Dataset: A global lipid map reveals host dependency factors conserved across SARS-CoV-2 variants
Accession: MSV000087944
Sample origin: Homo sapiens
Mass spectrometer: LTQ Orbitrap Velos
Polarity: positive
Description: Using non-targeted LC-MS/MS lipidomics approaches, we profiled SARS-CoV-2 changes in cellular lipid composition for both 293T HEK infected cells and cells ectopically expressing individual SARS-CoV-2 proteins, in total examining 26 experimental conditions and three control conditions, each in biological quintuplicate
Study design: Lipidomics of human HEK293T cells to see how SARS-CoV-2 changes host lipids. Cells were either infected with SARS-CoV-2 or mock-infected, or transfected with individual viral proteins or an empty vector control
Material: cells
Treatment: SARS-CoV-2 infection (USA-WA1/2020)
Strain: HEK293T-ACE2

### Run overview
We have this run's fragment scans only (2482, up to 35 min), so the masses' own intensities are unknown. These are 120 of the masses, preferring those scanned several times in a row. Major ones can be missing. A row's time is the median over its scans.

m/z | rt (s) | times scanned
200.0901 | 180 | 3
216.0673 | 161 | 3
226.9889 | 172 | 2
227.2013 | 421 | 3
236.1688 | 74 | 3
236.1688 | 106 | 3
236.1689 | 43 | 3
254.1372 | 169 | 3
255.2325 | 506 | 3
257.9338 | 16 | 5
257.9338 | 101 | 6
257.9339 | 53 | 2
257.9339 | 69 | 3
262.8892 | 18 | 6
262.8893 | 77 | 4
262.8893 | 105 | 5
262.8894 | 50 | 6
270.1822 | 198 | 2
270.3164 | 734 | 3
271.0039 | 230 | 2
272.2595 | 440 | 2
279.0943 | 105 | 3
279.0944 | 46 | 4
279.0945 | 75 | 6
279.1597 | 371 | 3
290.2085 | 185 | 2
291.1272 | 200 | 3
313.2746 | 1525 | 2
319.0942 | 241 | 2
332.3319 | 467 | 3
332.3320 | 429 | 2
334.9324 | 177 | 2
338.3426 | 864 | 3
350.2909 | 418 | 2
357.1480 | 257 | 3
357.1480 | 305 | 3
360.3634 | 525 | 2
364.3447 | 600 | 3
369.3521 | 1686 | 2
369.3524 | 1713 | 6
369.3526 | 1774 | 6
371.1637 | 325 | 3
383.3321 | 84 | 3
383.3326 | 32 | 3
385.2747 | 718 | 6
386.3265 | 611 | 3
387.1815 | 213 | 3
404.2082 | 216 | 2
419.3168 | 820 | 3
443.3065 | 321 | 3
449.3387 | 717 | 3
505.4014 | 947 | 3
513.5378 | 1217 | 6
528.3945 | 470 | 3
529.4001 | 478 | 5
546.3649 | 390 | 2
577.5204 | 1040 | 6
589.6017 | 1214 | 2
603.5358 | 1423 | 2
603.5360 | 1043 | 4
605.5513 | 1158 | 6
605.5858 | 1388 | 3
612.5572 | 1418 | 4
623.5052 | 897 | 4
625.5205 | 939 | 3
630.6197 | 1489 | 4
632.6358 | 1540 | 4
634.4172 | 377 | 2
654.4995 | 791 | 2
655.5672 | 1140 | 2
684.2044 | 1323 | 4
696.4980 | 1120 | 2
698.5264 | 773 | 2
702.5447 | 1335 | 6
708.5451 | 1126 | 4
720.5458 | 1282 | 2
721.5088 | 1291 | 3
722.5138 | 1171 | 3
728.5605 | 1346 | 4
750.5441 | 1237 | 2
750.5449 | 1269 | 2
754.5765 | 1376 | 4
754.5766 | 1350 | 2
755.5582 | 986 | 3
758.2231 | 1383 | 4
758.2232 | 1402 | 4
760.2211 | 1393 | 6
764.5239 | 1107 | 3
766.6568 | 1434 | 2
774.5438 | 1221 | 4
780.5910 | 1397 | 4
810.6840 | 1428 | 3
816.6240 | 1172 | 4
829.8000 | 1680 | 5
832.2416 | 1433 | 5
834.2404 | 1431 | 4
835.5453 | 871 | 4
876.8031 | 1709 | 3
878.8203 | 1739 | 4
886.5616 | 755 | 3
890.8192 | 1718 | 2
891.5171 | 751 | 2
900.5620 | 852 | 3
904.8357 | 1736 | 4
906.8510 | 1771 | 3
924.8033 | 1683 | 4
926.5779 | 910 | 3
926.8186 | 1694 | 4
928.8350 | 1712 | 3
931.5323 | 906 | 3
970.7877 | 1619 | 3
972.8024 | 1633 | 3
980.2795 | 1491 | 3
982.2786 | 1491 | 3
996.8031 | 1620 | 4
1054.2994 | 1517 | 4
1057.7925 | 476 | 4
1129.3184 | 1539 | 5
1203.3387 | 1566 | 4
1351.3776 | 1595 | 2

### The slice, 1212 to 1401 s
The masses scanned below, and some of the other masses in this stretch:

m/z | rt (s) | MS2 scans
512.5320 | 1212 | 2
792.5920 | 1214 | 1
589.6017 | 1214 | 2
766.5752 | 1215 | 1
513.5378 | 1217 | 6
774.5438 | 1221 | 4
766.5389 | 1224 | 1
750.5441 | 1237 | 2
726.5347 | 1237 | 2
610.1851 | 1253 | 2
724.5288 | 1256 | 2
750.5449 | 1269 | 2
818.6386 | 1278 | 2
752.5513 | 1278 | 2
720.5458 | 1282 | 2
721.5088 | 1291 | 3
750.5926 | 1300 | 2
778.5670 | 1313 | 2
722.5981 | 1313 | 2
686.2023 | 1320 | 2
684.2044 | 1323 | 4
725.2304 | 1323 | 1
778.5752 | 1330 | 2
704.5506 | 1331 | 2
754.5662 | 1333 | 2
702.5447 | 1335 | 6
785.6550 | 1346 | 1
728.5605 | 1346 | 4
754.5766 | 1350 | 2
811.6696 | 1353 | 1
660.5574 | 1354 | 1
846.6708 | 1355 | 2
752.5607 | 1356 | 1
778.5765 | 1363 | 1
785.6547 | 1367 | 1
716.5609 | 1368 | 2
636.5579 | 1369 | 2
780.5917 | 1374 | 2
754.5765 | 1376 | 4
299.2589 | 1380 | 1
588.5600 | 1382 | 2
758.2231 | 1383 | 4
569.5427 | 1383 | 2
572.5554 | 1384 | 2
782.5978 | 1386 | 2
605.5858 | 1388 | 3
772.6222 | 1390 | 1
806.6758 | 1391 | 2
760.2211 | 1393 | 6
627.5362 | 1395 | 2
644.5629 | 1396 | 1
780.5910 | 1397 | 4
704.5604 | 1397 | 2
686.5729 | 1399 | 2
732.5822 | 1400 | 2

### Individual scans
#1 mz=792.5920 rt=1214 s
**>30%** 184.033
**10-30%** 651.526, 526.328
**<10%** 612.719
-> Best ion formula, uncertain: C46H83NO7P+. This scan alone may not settle the call.

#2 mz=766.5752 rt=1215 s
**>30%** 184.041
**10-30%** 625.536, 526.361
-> Best ion formula, uncertain: C44H81NO7P+. (p = 0.51)

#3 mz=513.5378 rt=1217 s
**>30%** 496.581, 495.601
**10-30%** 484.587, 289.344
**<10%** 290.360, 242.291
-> Reads as inorganic or metal-containing ion. This scan alone may not settle the call. (p = 0.78)

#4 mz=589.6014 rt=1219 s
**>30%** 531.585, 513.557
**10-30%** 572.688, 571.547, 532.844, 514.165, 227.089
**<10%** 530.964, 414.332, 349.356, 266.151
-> Reads as inorganic or metal-containing ion. (p = 0.65)

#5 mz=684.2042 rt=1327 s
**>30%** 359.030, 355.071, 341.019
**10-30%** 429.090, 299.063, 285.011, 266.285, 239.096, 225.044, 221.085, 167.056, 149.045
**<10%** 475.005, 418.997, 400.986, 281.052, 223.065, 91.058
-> Reads as siloxane background ion. (p = 0.95)

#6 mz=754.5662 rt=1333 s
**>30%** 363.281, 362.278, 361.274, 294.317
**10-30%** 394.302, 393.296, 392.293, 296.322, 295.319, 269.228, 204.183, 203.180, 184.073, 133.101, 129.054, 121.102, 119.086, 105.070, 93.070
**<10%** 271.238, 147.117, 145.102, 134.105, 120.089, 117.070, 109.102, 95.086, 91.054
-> Low-mass fragments fit 133.101 C10H13+, 121.102 C9H13+, 119.086 C9H11+, 105.070 C8H9+, 93.070 C7H9+. No formula scored well. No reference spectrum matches.

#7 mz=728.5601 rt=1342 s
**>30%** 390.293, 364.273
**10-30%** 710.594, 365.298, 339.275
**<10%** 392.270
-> Best ion formula, uncertain: C41H79NO7P+. (p = 0.80) Class: Glycerophospholipids. This scan alone may not settle the call.

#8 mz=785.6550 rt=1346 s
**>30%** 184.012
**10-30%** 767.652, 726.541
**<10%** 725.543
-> Best ion formula, uncertain: C45H90N2O6P+. This scan alone may not settle the call.

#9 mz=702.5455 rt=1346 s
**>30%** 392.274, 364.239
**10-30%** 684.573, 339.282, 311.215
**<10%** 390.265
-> Best ion formula, uncertain: C39H77NO7P+. This scan alone may not settle the call. (p = 0.70)

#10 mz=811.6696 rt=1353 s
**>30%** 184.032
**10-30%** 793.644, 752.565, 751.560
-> A weak lead: SM 42:3;O2, C47H91N2O6P, [M+H]+. This scan alone may not settle the call. (p = 0.66)

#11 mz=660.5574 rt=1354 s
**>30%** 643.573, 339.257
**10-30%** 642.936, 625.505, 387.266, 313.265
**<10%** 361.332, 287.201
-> Best ion formula, uncertain: C41H74NO5+. This scan alone may not settle the call. Much of the strong signal is not assigned to this ion.

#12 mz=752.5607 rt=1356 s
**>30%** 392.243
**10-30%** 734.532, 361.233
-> Best ion formula, uncertain: C43H79NO7P+. This scan alone may not settle the call.

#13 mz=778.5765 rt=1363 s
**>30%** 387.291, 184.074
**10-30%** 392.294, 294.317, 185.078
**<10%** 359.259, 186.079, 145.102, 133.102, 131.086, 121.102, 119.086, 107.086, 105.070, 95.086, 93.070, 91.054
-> Best ion formula, uncertain: C45H81NO7P+. (p = 0.90) Class: Glycerophospholipids. This scan alone may not settle the call.

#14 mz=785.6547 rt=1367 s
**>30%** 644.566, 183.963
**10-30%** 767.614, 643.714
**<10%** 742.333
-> Best ion formula, uncertain: C45H90N2O6P+. (p = 0.62)

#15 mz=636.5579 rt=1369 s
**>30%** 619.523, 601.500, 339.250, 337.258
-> Best ion formula, uncertain: C39H74NO5+. This scan alone may not settle the call.

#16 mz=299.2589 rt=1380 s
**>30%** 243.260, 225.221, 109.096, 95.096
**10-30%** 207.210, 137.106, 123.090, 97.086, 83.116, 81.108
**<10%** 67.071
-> Best ion formula, uncertain: C18H35O3+. This scan alone may not settle the call. Much of the strong signal is not assigned to this ion.

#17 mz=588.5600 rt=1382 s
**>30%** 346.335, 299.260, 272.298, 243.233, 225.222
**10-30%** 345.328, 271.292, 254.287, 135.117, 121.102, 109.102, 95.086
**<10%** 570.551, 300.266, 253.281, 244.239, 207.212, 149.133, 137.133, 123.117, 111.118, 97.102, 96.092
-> Low-mass fragments fit 135.117 C10H15+, 123.117 C9H15+, 121.102 C9H13+, 109.102 C8H13+, 95.086 C7H11+. No formula scored well. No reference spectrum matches.

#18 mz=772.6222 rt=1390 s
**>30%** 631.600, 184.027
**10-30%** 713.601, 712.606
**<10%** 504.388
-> Best ion formula, uncertain: C44H87NO7P+. This scan alone may not settle the call.

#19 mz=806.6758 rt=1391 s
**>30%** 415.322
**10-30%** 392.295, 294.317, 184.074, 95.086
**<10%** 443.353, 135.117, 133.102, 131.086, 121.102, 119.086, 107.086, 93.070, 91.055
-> Low-mass fragments fit 133.102 C10H13+, 121.102 C9H13+, 95.086 C7H11+, 93.070 C7H9+, 91.055 C7H7+. No formula scored well. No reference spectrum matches.

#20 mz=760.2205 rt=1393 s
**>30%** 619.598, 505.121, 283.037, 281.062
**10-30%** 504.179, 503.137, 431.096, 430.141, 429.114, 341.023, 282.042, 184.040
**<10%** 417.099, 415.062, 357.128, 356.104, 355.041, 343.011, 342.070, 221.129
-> Reads as siloxane background ion. This scan alone may not settle the call. (p = 0.93)

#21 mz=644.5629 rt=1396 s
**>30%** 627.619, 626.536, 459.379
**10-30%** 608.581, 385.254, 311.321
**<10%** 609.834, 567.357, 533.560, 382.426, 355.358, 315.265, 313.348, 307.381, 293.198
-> Ion formula C41H74NO4+; adduct and structure open. This ion alone may not settle the call. Much of the strong signal is not assigned to this ion.

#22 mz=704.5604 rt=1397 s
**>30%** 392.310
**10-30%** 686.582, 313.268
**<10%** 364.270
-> Ion formula C39H79NO7P+; adduct and structure open. This scan alone may not settle the call.

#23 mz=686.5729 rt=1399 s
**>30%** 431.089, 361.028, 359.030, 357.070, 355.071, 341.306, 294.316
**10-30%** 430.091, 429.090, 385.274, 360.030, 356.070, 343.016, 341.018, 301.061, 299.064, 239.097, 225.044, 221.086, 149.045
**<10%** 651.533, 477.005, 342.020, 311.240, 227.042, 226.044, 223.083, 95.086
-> Ion formula C43H76NO5+; adduct and structure open.

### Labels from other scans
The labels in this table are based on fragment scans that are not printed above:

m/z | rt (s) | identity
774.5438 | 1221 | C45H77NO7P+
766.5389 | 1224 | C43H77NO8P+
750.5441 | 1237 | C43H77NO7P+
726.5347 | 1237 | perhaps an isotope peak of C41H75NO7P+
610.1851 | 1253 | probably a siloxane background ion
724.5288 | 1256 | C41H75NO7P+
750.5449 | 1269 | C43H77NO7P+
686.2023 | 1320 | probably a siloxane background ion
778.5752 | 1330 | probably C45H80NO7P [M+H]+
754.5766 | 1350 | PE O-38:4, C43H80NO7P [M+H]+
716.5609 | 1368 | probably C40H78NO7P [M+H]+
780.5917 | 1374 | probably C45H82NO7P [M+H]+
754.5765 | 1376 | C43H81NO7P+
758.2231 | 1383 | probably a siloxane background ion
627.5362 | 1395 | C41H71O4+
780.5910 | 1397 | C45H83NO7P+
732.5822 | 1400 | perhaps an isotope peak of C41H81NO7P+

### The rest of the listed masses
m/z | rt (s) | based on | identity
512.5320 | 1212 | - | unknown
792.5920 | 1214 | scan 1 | tentatively C46H83NO7P+
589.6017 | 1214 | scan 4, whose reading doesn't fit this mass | unknown
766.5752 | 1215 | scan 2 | tentatively C44H81NO7P+
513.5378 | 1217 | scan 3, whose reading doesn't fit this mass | unknown
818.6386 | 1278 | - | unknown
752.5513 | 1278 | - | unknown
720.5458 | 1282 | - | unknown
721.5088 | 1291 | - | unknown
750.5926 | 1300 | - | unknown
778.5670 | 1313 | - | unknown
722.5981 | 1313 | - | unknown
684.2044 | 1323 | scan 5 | probably a siloxane background ion
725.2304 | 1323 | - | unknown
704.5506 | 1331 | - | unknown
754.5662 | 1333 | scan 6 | unknown
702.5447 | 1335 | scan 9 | tentatively C39H77NO7P+
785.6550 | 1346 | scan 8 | tentatively C45H90N2O6P+
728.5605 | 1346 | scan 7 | tentatively C41H79NO7P+
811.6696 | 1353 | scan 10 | tentatively SM 42:3;O2, C47H91N2O6P [M+H]+
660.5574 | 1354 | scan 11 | tentatively C41H74NO5+ (the spectrum may be mixed)
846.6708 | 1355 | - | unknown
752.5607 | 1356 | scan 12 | tentatively C43H79NO7P+
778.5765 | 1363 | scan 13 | tentatively C45H81NO7P+
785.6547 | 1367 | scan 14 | tentatively C45H90N2O6P+
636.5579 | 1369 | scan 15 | tentatively C39H74NO5+
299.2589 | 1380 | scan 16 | tentatively C18H35O3+ (the spectrum may be mixed)
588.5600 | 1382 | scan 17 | unknown
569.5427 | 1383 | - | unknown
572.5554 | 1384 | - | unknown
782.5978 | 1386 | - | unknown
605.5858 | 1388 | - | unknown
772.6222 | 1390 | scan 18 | tentatively C44H87NO7P+
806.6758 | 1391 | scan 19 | unknown
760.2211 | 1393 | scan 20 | probably a siloxane background ion
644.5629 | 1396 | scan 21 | probably C41H74NO4+ (the spectrum may be mixed)
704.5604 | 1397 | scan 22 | probably C39H79NO7P+
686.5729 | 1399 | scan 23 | probably C43H76NO5+